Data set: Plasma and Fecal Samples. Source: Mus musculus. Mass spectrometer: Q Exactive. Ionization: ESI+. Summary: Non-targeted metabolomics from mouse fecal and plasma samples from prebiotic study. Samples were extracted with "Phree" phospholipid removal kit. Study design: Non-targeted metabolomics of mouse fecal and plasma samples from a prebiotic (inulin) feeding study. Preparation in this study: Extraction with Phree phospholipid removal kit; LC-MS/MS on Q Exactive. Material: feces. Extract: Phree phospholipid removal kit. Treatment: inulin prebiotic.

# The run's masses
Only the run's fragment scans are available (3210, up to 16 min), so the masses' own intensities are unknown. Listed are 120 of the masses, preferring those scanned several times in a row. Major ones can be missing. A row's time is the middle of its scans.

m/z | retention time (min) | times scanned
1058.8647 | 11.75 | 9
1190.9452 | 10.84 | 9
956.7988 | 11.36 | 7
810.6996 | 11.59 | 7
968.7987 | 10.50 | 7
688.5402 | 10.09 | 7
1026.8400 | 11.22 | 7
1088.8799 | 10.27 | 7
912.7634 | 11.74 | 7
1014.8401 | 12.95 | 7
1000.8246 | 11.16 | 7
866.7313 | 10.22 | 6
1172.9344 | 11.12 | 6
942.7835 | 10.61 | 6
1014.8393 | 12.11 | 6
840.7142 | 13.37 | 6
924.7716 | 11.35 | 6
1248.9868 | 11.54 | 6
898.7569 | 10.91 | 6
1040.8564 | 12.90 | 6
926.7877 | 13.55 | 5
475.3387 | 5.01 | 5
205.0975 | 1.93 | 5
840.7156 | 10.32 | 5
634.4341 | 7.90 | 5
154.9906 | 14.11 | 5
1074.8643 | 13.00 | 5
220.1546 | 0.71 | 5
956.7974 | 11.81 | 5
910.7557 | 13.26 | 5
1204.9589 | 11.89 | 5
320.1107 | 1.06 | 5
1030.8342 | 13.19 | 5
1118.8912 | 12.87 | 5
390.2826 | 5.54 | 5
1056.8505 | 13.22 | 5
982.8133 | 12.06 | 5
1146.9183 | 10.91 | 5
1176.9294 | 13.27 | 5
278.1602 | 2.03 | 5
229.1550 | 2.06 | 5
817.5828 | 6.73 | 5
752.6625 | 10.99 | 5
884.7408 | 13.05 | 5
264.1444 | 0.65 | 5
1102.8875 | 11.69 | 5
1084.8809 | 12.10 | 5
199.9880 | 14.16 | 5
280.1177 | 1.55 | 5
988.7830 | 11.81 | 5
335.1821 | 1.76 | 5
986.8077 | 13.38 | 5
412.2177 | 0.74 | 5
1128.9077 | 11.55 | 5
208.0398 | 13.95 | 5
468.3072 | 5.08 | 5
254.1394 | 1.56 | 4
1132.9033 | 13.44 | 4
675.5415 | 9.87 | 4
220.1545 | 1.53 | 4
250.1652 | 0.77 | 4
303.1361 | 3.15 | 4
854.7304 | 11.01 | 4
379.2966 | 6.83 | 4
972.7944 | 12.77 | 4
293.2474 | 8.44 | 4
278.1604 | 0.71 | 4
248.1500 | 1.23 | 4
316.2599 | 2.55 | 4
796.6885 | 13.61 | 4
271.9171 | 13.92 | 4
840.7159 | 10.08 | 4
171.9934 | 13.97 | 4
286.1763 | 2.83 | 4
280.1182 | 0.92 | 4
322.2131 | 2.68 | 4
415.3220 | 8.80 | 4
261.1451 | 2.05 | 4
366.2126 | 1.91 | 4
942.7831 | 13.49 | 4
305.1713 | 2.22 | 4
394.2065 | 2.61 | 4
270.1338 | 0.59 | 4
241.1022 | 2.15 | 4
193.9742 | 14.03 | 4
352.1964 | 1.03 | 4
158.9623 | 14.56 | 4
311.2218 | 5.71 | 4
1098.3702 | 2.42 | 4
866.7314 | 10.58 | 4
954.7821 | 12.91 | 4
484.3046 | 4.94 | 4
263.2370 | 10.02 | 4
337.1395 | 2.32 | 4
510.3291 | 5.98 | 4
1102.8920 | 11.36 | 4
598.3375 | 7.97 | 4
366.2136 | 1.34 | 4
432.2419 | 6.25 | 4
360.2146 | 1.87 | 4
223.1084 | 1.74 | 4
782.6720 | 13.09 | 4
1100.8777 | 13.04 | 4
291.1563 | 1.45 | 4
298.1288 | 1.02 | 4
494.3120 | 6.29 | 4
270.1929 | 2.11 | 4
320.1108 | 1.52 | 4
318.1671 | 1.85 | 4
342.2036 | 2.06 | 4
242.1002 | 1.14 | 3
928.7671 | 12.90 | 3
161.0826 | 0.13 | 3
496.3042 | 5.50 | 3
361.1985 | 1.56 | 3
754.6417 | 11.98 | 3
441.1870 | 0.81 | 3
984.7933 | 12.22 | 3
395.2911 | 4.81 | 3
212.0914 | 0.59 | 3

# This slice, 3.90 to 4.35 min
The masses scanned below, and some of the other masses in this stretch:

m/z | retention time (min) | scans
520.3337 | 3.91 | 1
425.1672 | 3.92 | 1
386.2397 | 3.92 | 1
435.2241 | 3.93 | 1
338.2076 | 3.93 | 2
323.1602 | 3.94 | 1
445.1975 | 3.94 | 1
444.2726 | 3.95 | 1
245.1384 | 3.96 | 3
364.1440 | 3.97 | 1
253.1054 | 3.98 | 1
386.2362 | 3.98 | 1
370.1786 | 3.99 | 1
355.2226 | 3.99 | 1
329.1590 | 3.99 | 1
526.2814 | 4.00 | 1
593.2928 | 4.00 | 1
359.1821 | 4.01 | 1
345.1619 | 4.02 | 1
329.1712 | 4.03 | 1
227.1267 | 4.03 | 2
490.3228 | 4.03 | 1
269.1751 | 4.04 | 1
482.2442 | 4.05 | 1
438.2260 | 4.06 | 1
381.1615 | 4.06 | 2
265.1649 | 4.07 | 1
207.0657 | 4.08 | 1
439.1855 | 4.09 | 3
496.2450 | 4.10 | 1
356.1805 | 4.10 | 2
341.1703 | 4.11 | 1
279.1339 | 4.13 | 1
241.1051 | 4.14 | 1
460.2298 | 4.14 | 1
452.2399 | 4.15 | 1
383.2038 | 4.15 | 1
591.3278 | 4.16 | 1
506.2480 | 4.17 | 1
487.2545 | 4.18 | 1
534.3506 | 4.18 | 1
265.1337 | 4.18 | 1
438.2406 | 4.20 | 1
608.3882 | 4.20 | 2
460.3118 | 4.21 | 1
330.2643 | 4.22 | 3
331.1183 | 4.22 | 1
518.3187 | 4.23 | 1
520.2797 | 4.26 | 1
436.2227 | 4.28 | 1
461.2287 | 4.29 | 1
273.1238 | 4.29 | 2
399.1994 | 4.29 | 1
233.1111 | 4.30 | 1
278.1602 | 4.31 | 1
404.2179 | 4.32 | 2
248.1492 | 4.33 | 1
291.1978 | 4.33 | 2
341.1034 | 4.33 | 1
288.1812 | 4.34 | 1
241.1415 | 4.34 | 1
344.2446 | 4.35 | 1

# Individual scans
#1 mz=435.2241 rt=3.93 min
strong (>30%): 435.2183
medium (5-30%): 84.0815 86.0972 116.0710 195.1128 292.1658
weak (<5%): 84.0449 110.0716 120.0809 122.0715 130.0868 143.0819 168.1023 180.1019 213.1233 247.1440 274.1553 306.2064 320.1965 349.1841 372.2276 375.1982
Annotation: Candidate ion formulas, none certain: C21H31N4O6+ 0.51. Top candidate: [M+H]+ of C21H30N4O6. Assuming C21H31N4O6+: fragments: 320.1965 C17H26N3O3+, 306.2064 C18H28NO3+, 292.1658 C15H22N3O3+, 274.1553 C15H20N3O2+, 247.1440 C14H19N2O2+, 213.1233 C10H17N2O3+, 195.1128 C10H15N2O2+, 180.1019 C10H14NO2+, 168.1023 C9H14NO2+, 143.0819 C6H11N2O2+, 130.0868 C6H12NO2+, 122.0715 C6H8N3+, 120.0809 C8H10N+, 116.0710 C5H10NO2+, 110.0716 C5H8N3+, 86.0972 C5H12N+, 84.0815 C5H10N+, 84.0449 C4H6NO+.

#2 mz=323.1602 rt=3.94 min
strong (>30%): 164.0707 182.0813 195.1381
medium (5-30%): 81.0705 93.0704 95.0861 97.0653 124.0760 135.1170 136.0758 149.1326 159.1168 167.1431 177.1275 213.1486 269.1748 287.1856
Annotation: Ion formula probably C16H23N2O5+. This scan alone may not settle the call.
Annotated peaks: 81.0705 C6H9+; 93.0704 C7H9+; 95.0861 C7H11+; 97.0653 C6H9O+; 124.0760 C7H10NO+; 135.1170 C10H15+; 136.0758 C8H10NO+; 149.1326 C11H17+; 159.1168 C12H15+; 164.0707 C9H10NO2+; 167.1431 C11H19O+; 177.1275 C12H17O+; 182.0813 C9H12NO3+; 195.1381 C12H19O2+; 213.1486 C12H21O3+

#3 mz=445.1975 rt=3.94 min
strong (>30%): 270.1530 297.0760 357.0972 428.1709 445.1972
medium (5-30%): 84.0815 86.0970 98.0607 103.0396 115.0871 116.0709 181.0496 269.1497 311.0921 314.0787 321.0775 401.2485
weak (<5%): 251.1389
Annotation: Mass differences fit NH3 to 428.1709. Fragments with one fitting formula: 116.0709 C5H10NO2+, 115.0871 C5H11N2O+, 103.0396 C4H7O3+, 98.0607 C5H8NO+, 86.0970 C5H12N+, 84.0815 C5H10N+.

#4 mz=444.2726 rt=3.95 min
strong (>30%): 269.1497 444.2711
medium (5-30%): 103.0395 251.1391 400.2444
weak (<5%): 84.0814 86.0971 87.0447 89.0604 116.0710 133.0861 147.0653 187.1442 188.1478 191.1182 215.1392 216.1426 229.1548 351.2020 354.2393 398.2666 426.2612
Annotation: Candidate ion formulas, none certain: C21H38N3O7+ 0.22. Fragments with one fitting formula: 133.0861 C6H13O3+, 116.0710 C5H10NO2+, 103.0395 C4H7O3+, 89.0604 C4H9O2+, 87.0447 C4H7O2+, 86.0971 C5H12N+.

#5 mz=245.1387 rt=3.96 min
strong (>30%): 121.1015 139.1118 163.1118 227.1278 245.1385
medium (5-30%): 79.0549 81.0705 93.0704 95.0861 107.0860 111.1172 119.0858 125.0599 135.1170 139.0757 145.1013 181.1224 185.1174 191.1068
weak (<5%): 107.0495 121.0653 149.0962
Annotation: Likely formula C12H20O5 ([M+H]+, ion C12H21O5+).
Chance of each structure for C12H20O5 [M+H]+: 6% Pandangolide 1a, CC1CCCCCC(O)C(=O)C(O)CC(=O)O1; 5% 6-[5-(carboxymethyl)oxolan-2-yl]hexanoic acid, O=C(O)CCCCCC1CCC(CC(=O)O)O1; 3% O=C(O)CCCCCCCC1OC(=O)CC1O; 86% not listed
Annotated peaks: 79.0549 C6H7+; 81.0705 C6H9+; 93.0704 C7H9+; 95.0861 C7H11+; 107.0495 C7H7O+; 107.0860 C8H11+; 111.1172 C8H15+; 119.0858 C9H11+; 121.0653 C8H9O+; 121.1015 C9H13+; 125.0599 C7H9O2+; 135.1170 C10H15+; 139.0757 C8H11O2+; 139.1118 C9H15O+; 145.1013 C11H13+; 149.0962 C10H13O+; 163.1118 C11H15O+; 181.1224 C11H17O2+ loss of CH2O2 + H2O; 185.1174 C10H17O3+ loss of C2H4O2; 191.1068 C12H15O2+ loss of 3 H2O; 227.1278 C12H19O4+ loss of H2O; 245.1385 precursor

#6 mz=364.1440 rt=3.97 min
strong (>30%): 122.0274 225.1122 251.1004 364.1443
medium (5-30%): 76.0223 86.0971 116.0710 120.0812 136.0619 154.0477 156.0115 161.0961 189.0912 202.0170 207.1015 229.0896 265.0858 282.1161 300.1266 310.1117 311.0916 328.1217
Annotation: Likely formula C15H25NO7S ([M+H]+, ion C15H26NO7S+). This scan alone may not settle the call.
Annotated peaks: 76.0223 C2H6NS+; 86.0971 C5H12N+; 116.0710 C5H10NO2+; 120.0812 C8H10N+; 122.0274 C3H8NO2S+; 156.0115 C6H6NO2S+; 161.0961 C11H13O+; 189.0912 C12H13O2+; 202.0170 C7H8NO4S+; 207.1015 C12H15O3+; 225.1122 C12H17O4+; 229.0896 C11H17O3S+; 282.1161 C14H20NO3S+; 300.1266 C14H22NO4S+ loss of CH2O2 + H2O; 310.1117 C15H20NO4S+ loss of 3 H2O; 328.1217 C15H22NO5S+ loss of 2 H2O; 364.1443 precursor

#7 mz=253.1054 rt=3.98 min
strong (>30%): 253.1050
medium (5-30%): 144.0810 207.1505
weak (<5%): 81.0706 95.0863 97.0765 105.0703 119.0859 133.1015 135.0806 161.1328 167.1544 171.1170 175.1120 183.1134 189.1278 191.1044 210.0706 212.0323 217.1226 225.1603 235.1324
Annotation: Fragments with one fitting formula: 144.0810 C10H10N+, 135.0806 C9H11O+, 97.0765 C5H9N2+, 95.0863 C7H11+, 81.0706 C6H9+.

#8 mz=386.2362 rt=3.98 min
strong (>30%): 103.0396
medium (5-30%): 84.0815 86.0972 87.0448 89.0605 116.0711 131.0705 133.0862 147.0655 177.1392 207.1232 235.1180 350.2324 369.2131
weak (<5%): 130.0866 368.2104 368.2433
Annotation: Ion formula C16H36NO9+; adduct and structure open. Likely class: Carboxylic acids and derivatives.
Annotated peaks: 87.0448 C4H7O2+; 89.0605 C4H9O2+; 103.0396 C4H7O3+; 131.0705 C6H11O3+; 133.0862 C6H13O3+; 147.0655 C6H11O4+; 207.1232 C9H19O5+; 369.2131 C16H33O9+ loss of NH3

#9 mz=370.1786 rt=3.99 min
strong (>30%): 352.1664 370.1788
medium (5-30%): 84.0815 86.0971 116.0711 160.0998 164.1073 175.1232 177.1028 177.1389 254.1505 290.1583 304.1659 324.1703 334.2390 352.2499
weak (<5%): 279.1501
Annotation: Likely formula C20H23N3O4 ([M+H]+, ion C20H24N3O4+).
Annotated peaks: 84.0815 C5H10N+; 86.0971 C5H12N+; 116.0711 C5H10NO2+; 160.0998 C10H12N2+•; 164.1073 C10H14NO+; 175.1232 C11H15N2+; 177.1028 C10H13N2O+; 177.1389 C11H17N2+; 254.1505 C12H20N3O3+; 279.1501 C18H19N2O+ loss of C2H5NO3; 304.1659 C16H22N3O3+ loss of C4H2O; 324.1703 C19H22N3O2+ loss of CH2O2; 352.1664 C20H22N3O3+ loss of H2O; 370.1788 precursor

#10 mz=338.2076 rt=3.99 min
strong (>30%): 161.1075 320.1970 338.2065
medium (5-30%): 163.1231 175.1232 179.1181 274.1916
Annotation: Likely formula C17H27N3O4 ([M+H]+, ion C17H28N3O4+).
Annotated peaks: 161.1075 C10H13N2+; 163.1231 C10H15N2+; 175.1232 C11H15N2+; 179.1181 C10H15N2O+; 274.1916 C16H24N3O+ loss of CH2O2 + H2O; 320.1970 C17H26N3O3+ loss of H2O; 338.2065 precursor

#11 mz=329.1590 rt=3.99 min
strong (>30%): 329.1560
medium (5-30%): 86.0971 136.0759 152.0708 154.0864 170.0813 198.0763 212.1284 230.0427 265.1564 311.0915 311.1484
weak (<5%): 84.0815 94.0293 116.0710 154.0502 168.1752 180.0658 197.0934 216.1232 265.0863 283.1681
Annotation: Mass differences fit H2O to 311.1484. Fragments with one fitting formula: 154.0864 C8H12NO2+, 154.0502 C7H8NO3+, 152.0708 C8H10NO2+, 136.0759 C8H10NO+, 116.0710 C5H10NO2+, 94.0293 C5H4NO+, 86.0971 C5H12N+, 84.0815 C5H10N+. Often a marker: 136.0759 (tyrosine immonium), 86.0971 (leucine or isoleucine immonium), 84.0815 (lysine or pipecolate immonium); isomers are possible.

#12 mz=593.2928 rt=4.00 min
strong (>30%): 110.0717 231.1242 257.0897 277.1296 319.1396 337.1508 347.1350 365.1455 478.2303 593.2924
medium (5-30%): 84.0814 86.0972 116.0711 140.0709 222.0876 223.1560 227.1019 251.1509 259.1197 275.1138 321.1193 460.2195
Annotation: Fragments with one fitting formula: 140.0709 C7H10NO2+, 116.0711 C5H10NO2+, 86.0972 C5H12N+, 84.0814 C5H10N+. Often a marker: 86.0972 (leucine or isoleucine immonium), 84.0814 (lysine or pipecolate immonium); isomers are possible.

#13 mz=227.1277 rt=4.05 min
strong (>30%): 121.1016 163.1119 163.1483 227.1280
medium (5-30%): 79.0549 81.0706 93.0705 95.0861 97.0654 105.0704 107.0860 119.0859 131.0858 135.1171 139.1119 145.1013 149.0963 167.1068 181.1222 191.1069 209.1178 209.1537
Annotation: Ion formula C12H19O4+; adduct and structure open.
Annotated peaks: 79.0549 C6H7+; 81.0706 C6H9+; 93.0705 C7H9+; 95.0861 C7H11+; 97.0654 C6H9O+; 105.0704 C8H9+; 107.0860 C8H11+; 119.0859 C9H11+; 121.1016 C9H13+; 131.0858 C10H11+; 135.1171 C10H15+ loss of C2H4O4; 139.1119 C9H15O+ loss of C3H4O3; 145.1013 C11H13+; 149.0963 C10H13O+ loss of C2H6O3; 163.1119 C11H15O+ loss of CH2O2 + H2O; 167.1068 C10H15O2+ loss of C2H4O2; 181.1222 C11H17O2+ loss of CH2O2; 191.1069 C12H15O2+ loss of 2 H2O; 209.1178 C12H17O3+ loss of H2O; 227.1280 precursor

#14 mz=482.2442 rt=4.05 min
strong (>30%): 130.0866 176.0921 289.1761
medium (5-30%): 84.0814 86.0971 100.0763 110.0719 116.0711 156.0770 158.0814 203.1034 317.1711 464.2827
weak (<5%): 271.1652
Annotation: Fragments with one fitting formula: 158.0814 C7H12NO3+, 156.0770 C6H10N3O2+, 130.0866 C6H12NO2+, 116.0711 C5H10NO2+, 100.0763 C5H10NO+, 86.0971 C5H12N+, 84.0814 C5H10N+. Often a marker: 86.0971 (leucine or isoleucine immonium); isomers are possible.

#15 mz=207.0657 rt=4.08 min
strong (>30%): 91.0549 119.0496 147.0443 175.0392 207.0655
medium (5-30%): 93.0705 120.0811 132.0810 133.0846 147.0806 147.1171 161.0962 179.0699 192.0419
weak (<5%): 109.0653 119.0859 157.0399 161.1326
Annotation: Ion formula C11H11O4+; adduct and structure open. Likely class: Cinnamic acids and derivatives.
Annotated peaks: 91.0549 C7H7+; 93.0705 C7H9+; 109.0653 C7H9O+ loss of C4H2O3; 119.0496 C8H7O+ loss of C3H4O3; 119.0859 C9H11+ loss of C2O4; 147.0443 C9H7O2+ loss of C2H4O2; 175.0392 C10H7O3+ loss of CH4O; 179.0699 C10H11O3+ loss of CO; 192.0419 C10H8O4+•; 207.0655 precursor

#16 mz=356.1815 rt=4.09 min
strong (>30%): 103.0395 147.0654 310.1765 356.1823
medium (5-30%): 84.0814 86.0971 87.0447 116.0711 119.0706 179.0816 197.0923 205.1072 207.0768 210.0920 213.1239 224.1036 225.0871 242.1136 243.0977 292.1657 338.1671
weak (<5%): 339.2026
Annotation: Ion formula probably C16H26N3O6+.
Annotated peaks: 84.0814 C5H10N+; 86.0971 C5H12N+; 87.0447 C4H7O2+; 103.0395 C4H7O3+; 116.0711 C5H10NO2+; 119.0706 C5H11O3+; 147.0654 C6H11O4+; 179.0816 C9H11N2O2+; 197.0923 C9H13N2O3+; 205.1072 C9H17O5+; 207.0768 C10H11N2O3+; 210.0920 C14H12NO+; 213.1239 C10H17N2O3+; 224.1036 C10H14N3O3+; 225.0871 C10H13N2O4+; 242.1136 C10H16N3O4+; 243.0977 C10H15N2O5+; 292.1657 C15H22N3O3+ loss of CH2O2 + H2O; 310.1765 C15H24N3O4+ loss of CH2O2; 356.1823 precursor

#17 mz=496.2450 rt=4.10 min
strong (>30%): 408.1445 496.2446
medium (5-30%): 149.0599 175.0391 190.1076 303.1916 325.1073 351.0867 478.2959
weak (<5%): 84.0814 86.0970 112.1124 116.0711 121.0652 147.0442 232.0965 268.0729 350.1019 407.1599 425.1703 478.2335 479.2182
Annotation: Likely formula C27H33N3O6 ([M+H]+, ion C27H34N3O6+).
Chance of each structure for C27H33N3O6 [M+H]+: 7% COc1ccc2cc1Oc1cc(cc(OC)c1O)C=CC(=O)NCCCCNCCCNC(=O)C=C2; 5% COc1cc2ccc1Oc1cc(cc(OC)c1O)C=CC(=O)NCCCCNCCCNC(=O)C=C2 (in silico); 4% COc1c2ccc(c1OC)Oc1cc(ccc1O)C=CC(=O)NCCCNCCCCNC(=O)C=C2; 84% not listed
Annotated peaks: 84.0814 C5H10N+; 86.0970 C5H12N+; 112.1124 C7H14N+; 116.0711 C5H10NO2+; 121.0652 C8H9O+; 147.0442 C9H7O2+; 149.0599 C9H9O2+; 175.0391 C10H7O3+; 190.1076 C8H16NO4+; 232.0965 C13H14NO3+; 268.0729 C14H10N3O3+; 303.1916 C14H27N2O5+; 325.1073 C19H17O5+; 350.1019 C20H16NO5+; 351.0867 C20H15O6+; 407.1599 C23H23N2O5+ loss of C4H11NO; 408.1445 C23H22NO6+ loss of C4H12N2; 425.1703 C23H25N2O6+ loss of C4H9N; 478.2335 C27H32N3O5+ loss of H2O; 479.2182 C27H31N2O6+ loss of NH3; 496.2446 precursor

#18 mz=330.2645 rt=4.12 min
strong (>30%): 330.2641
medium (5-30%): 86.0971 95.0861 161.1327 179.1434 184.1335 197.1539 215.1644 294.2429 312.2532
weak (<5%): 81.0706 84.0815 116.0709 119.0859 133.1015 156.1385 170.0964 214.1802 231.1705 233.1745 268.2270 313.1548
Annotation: Likely formula C18H35NO4 ([M+H]+, ion C18H36NO4+).
Annotated peaks: 81.0706 C6H9+; 84.0815 C5H10N+; 86.0971 C5H12N+; 95.0861 C7H11+; 116.0709 C5H10NO2+; 119.0859 C9H11+; 133.1015 C10H13+; 156.1385 C9H18NO+; 161.1327 C12H17+; 179.1434 C12H19O+; 184.1335 C10H18NO2+; 197.1539 C12H21O2+; 214.1802 C12H24NO2+; 215.1644 C12H23O3+; 233.1745 C12H25O4+ loss of C6H11N; 268.2270 C16H30NO2+ loss of C2H6O2; 294.2429 C18H32NO2+ loss of 2 H2O; 312.2532 C18H34NO3+ loss of H2O; 330.2641 precursor

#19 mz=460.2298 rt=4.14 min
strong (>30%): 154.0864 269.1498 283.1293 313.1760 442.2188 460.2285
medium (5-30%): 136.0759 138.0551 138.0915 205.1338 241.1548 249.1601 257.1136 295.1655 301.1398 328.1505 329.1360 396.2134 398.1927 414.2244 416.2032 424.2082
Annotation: Level 4: C20H33N3O9 | [M+H]+.
Annotated peaks: 136.0759 C8H10NO+; 138.0551 C7H8NO2+; 138.0915 C8H12NO+; 154.0864 C8H12NO2+; 205.1338 C12H17N2O+; 241.1548 C12H21N2O3+; 249.1601 C14H21N2O2+; 257.1136 C11H17N2O5+; 269.1498 C13H21N2O4+; 283.1293 C13H19N2O5+; 295.1655 C15H23N2O4+; 301.1398 C13H21N2O6+; 313.1760 C15H25N2O5+; 328.1505 C14H22N3O6+; 329.1360 C14H21N2O7+; 396.2134 C19H30N3O6+ loss of CH2O2 + H2O; 398.1927 C18H28N3O7+ loss of C2H6O2; 414.2244 C19H32N3O7+ loss of CH2O2; 416.2032 C18H30N3O8+ loss of C2H4O; 424.2082 C20H30N3O7+ loss of 2 H2O; 442.2188 C20H32N3O8+ loss of H2O; 460.2285 precursor

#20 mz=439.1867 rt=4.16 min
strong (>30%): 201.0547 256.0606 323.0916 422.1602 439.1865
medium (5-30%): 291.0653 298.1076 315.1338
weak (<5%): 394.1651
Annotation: Ion formula probably C24H27N2O6+.
Annotated peaks: 201.0547 C12H9O3+; 256.0606 C14H10NO4+; 291.0653 C18H11O4+; 298.1076 C17H16NO4+; 315.1338 C17H19N2O4+; 323.0916 C19H15O5+; 394.1651 C23H24NO5+ loss of CH3NO; 422.1602 C24H24NO6+ loss of NH3; 439.1865 precursor

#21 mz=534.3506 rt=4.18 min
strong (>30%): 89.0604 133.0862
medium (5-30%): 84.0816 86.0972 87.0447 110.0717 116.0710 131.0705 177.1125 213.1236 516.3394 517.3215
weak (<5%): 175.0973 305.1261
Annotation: Likely formula C23H48O12 ([M+NH4]+, ion C23H52NO12+).
Annotated peaks: 87.0447 C4H7O2+; 89.0604 C4H9O2+; 131.0705 C6H11O3+; 133.0862 C6H13O3+; 175.0973 C8H15O4+; 177.1125 C8H17O4+; 516.3394 C23H50NO11+ loss of H2O; 517.3215 C23H49O12+ loss of NH3

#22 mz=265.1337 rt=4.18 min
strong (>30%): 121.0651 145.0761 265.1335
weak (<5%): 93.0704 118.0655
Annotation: Likely formula C17H16N2O ([M+H]+, ion C17H17N2O+).
Chance of each structure for C17H16N2O [M+H]+: 13% Oc1ccc(CCN=Cc2c[nH]c3ccccc23)cc1 (in silico); 87% not listed
Annotated peaks: 93.0704 C7H9+; 118.0655 C8H8N+; 121.0651 C8H9O+; 145.0761 C9H9N2+; 265.1335 precursor

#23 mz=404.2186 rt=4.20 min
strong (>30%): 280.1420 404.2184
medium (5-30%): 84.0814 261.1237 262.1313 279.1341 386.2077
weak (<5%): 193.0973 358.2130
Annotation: C21H30N3O5+ fits the precursor's mass; [M+H]+ of C21H29N3O5. Structure not assigned.
Annotated peaks: 84.0814 C5H10N+; 193.0973 C10H13N2O2+; 261.1237 C14H17N2O3+; 279.1341 C14H19N2O4+; 280.1420 C14H20N2O4+•; 358.2130 C20H28N3O3+ loss of CH2O2; 386.2077 C21H28N3O4+ loss of H2O; 404.2184 precursor

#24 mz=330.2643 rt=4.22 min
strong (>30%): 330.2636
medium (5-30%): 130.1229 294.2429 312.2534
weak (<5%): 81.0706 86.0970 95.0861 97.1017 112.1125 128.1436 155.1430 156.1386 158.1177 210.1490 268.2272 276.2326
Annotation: Likely formula C18H35NO4 ([M+H]+, ion C18H36NO4+).
Annotated peaks: 81.0706 C6H9+; 86.0970 C5H12N+; 95.0861 C7H11+; 97.1017 C7H13+; 112.1125 C7H14N+; 128.1436 C8H18N+; 130.1229 C7H16NO+; 155.1430 C10H19O+; 156.1386 C9H18NO+; 158.1177 C8H16NO2+; 268.2272 C16H30NO2+ loss of C2H6O2; 276.2326 C18H30NO+ loss of 3 H2O; 294.2429 C18H32NO2+ loss of 2 H2O; 312.2534 C18H34NO3+ loss of H2O; 330.2636 precursor

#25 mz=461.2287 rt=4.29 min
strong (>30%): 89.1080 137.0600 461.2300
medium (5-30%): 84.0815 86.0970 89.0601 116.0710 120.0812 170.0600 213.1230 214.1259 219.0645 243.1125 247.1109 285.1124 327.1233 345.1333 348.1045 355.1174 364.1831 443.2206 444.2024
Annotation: Precursor ion composition C24H33N2O7+; no structure assigned.
Annotated peaks: 84.0815 C5H10N+; 86.0970 C5H12N+; 89.1080 C4H13N2+; 116.0710 C5H10NO2+; 120.0812 C8H10N+; 137.0600 C8H9O2+; 170.0600 C11H8NO+; 213.1230 C10H17N2O3+; 243.1125 C14H15N2O2+; 285.1124 C17H17O4+; 327.1233 C19H19O5+; 345.1333 C19H21O6+; 443.2206 C24H31N2O6+ loss of H2O; 444.2024 C24H30NO7+ loss of NH3; 461.2300 precursor

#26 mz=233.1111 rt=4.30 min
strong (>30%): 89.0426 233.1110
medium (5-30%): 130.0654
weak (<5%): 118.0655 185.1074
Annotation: Ion formula probably C13H17N2S+.
Chance of each structure for C13H18N2OS [M+H-H2O]+: 15% 3-(4-aminophenyl)-N-(3-methylsulfanylpropyl)prop-2-enamide, CSCCCNC(=O)C=Cc1ccc(N)cc1; 8% CSCCCNC(=O)C1Cc2ccccc2N1; 77% not listed
Annotated peaks: 89.0426 C4H9S+; 118.0655 C8H8N+; 130.0654 C9H8N+; 185.1074 C12H13N2+ loss of CH4S; 233.1110 precursor

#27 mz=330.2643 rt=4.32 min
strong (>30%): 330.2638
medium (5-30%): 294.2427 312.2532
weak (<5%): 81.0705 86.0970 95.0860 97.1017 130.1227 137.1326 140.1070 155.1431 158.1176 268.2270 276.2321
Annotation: Likely formula C18H35NO4 ([M+H]+, ion C18H36NO4+).
Annotated peaks: 81.0705 C6H9+; 86.0970 C5H12N+; 95.0860 C7H11+; 97.1017 C7H13+; 130.1227 C7H16NO+; 137.1326 C10H17+; 140.1070 C8H14NO+; 155.1431 C10H19O+; 158.1176 C8H16NO2+; 268.2270 C16H30NO2+ loss of C2H6O2; 276.2321 C18H30NO+ loss of 3 H2O; 294.2427 C18H32NO2+ loss of 2 H2O; 312.2532 C18H34NO3+ loss of H2O; 330.2638 precursor

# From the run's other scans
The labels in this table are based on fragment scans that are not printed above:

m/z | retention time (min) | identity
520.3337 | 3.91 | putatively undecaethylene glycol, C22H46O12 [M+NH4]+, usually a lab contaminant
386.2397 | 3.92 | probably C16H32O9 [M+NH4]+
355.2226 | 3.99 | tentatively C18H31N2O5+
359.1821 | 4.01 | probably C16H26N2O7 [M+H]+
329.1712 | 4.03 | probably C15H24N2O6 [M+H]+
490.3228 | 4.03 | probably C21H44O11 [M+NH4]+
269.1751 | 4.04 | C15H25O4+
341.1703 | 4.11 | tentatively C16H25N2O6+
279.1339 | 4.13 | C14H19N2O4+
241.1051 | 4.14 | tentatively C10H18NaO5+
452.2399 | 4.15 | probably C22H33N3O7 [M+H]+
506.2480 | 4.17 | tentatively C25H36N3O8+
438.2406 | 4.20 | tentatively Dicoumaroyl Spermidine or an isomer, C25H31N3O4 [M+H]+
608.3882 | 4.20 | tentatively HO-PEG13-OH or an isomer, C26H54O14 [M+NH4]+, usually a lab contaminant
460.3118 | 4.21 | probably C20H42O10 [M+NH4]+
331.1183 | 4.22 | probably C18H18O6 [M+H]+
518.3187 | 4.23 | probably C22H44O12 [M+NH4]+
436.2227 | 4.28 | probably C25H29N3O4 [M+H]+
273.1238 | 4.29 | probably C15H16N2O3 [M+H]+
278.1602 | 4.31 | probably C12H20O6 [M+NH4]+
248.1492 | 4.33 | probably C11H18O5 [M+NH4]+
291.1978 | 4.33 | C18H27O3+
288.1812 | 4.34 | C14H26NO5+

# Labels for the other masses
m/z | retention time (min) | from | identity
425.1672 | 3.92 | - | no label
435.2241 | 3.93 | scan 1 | no label
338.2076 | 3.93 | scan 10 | probably C17H27N3O4 [M+H]+
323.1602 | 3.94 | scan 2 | tentatively C16H23N2O5+
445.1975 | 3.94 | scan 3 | no label
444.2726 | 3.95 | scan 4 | no label
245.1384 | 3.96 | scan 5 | probably C12H20O5 [M+H]+
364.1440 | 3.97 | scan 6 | probably C15H25NO7S [M+H]+
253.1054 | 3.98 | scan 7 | no label
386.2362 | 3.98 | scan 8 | C16H36NO9+
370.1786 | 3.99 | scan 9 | probably C20H23N3O4 [M+H]+
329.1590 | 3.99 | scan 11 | no label
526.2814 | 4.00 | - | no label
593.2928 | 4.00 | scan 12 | no label
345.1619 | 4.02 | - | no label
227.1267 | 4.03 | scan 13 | C12H19O4+
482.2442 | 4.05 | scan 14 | no label
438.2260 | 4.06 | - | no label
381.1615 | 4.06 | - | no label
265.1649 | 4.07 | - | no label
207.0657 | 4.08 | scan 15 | C11H11O4+
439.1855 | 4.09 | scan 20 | tentatively C24H27N2O6+
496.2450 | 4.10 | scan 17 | probably C27H33N3O6 [M+H]+
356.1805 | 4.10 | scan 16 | tentatively C16H26N3O6+
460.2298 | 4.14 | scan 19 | probably C20H33N3O9 [M+H]+
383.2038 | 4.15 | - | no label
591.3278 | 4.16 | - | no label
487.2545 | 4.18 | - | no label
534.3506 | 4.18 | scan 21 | probably C23H48O12 [M+NH4]+
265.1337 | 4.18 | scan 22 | probably C17H16N2O [M+H]+
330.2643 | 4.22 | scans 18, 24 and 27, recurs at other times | probably C18H35NO4 [M+H]+ (perhaps background, or a peak's tail)
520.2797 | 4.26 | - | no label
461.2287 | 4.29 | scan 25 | C24H33N2O7+
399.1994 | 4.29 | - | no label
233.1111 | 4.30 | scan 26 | tentatively C13H17N2S+
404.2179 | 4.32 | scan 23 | probably C21H29N3O5 [M+H]+
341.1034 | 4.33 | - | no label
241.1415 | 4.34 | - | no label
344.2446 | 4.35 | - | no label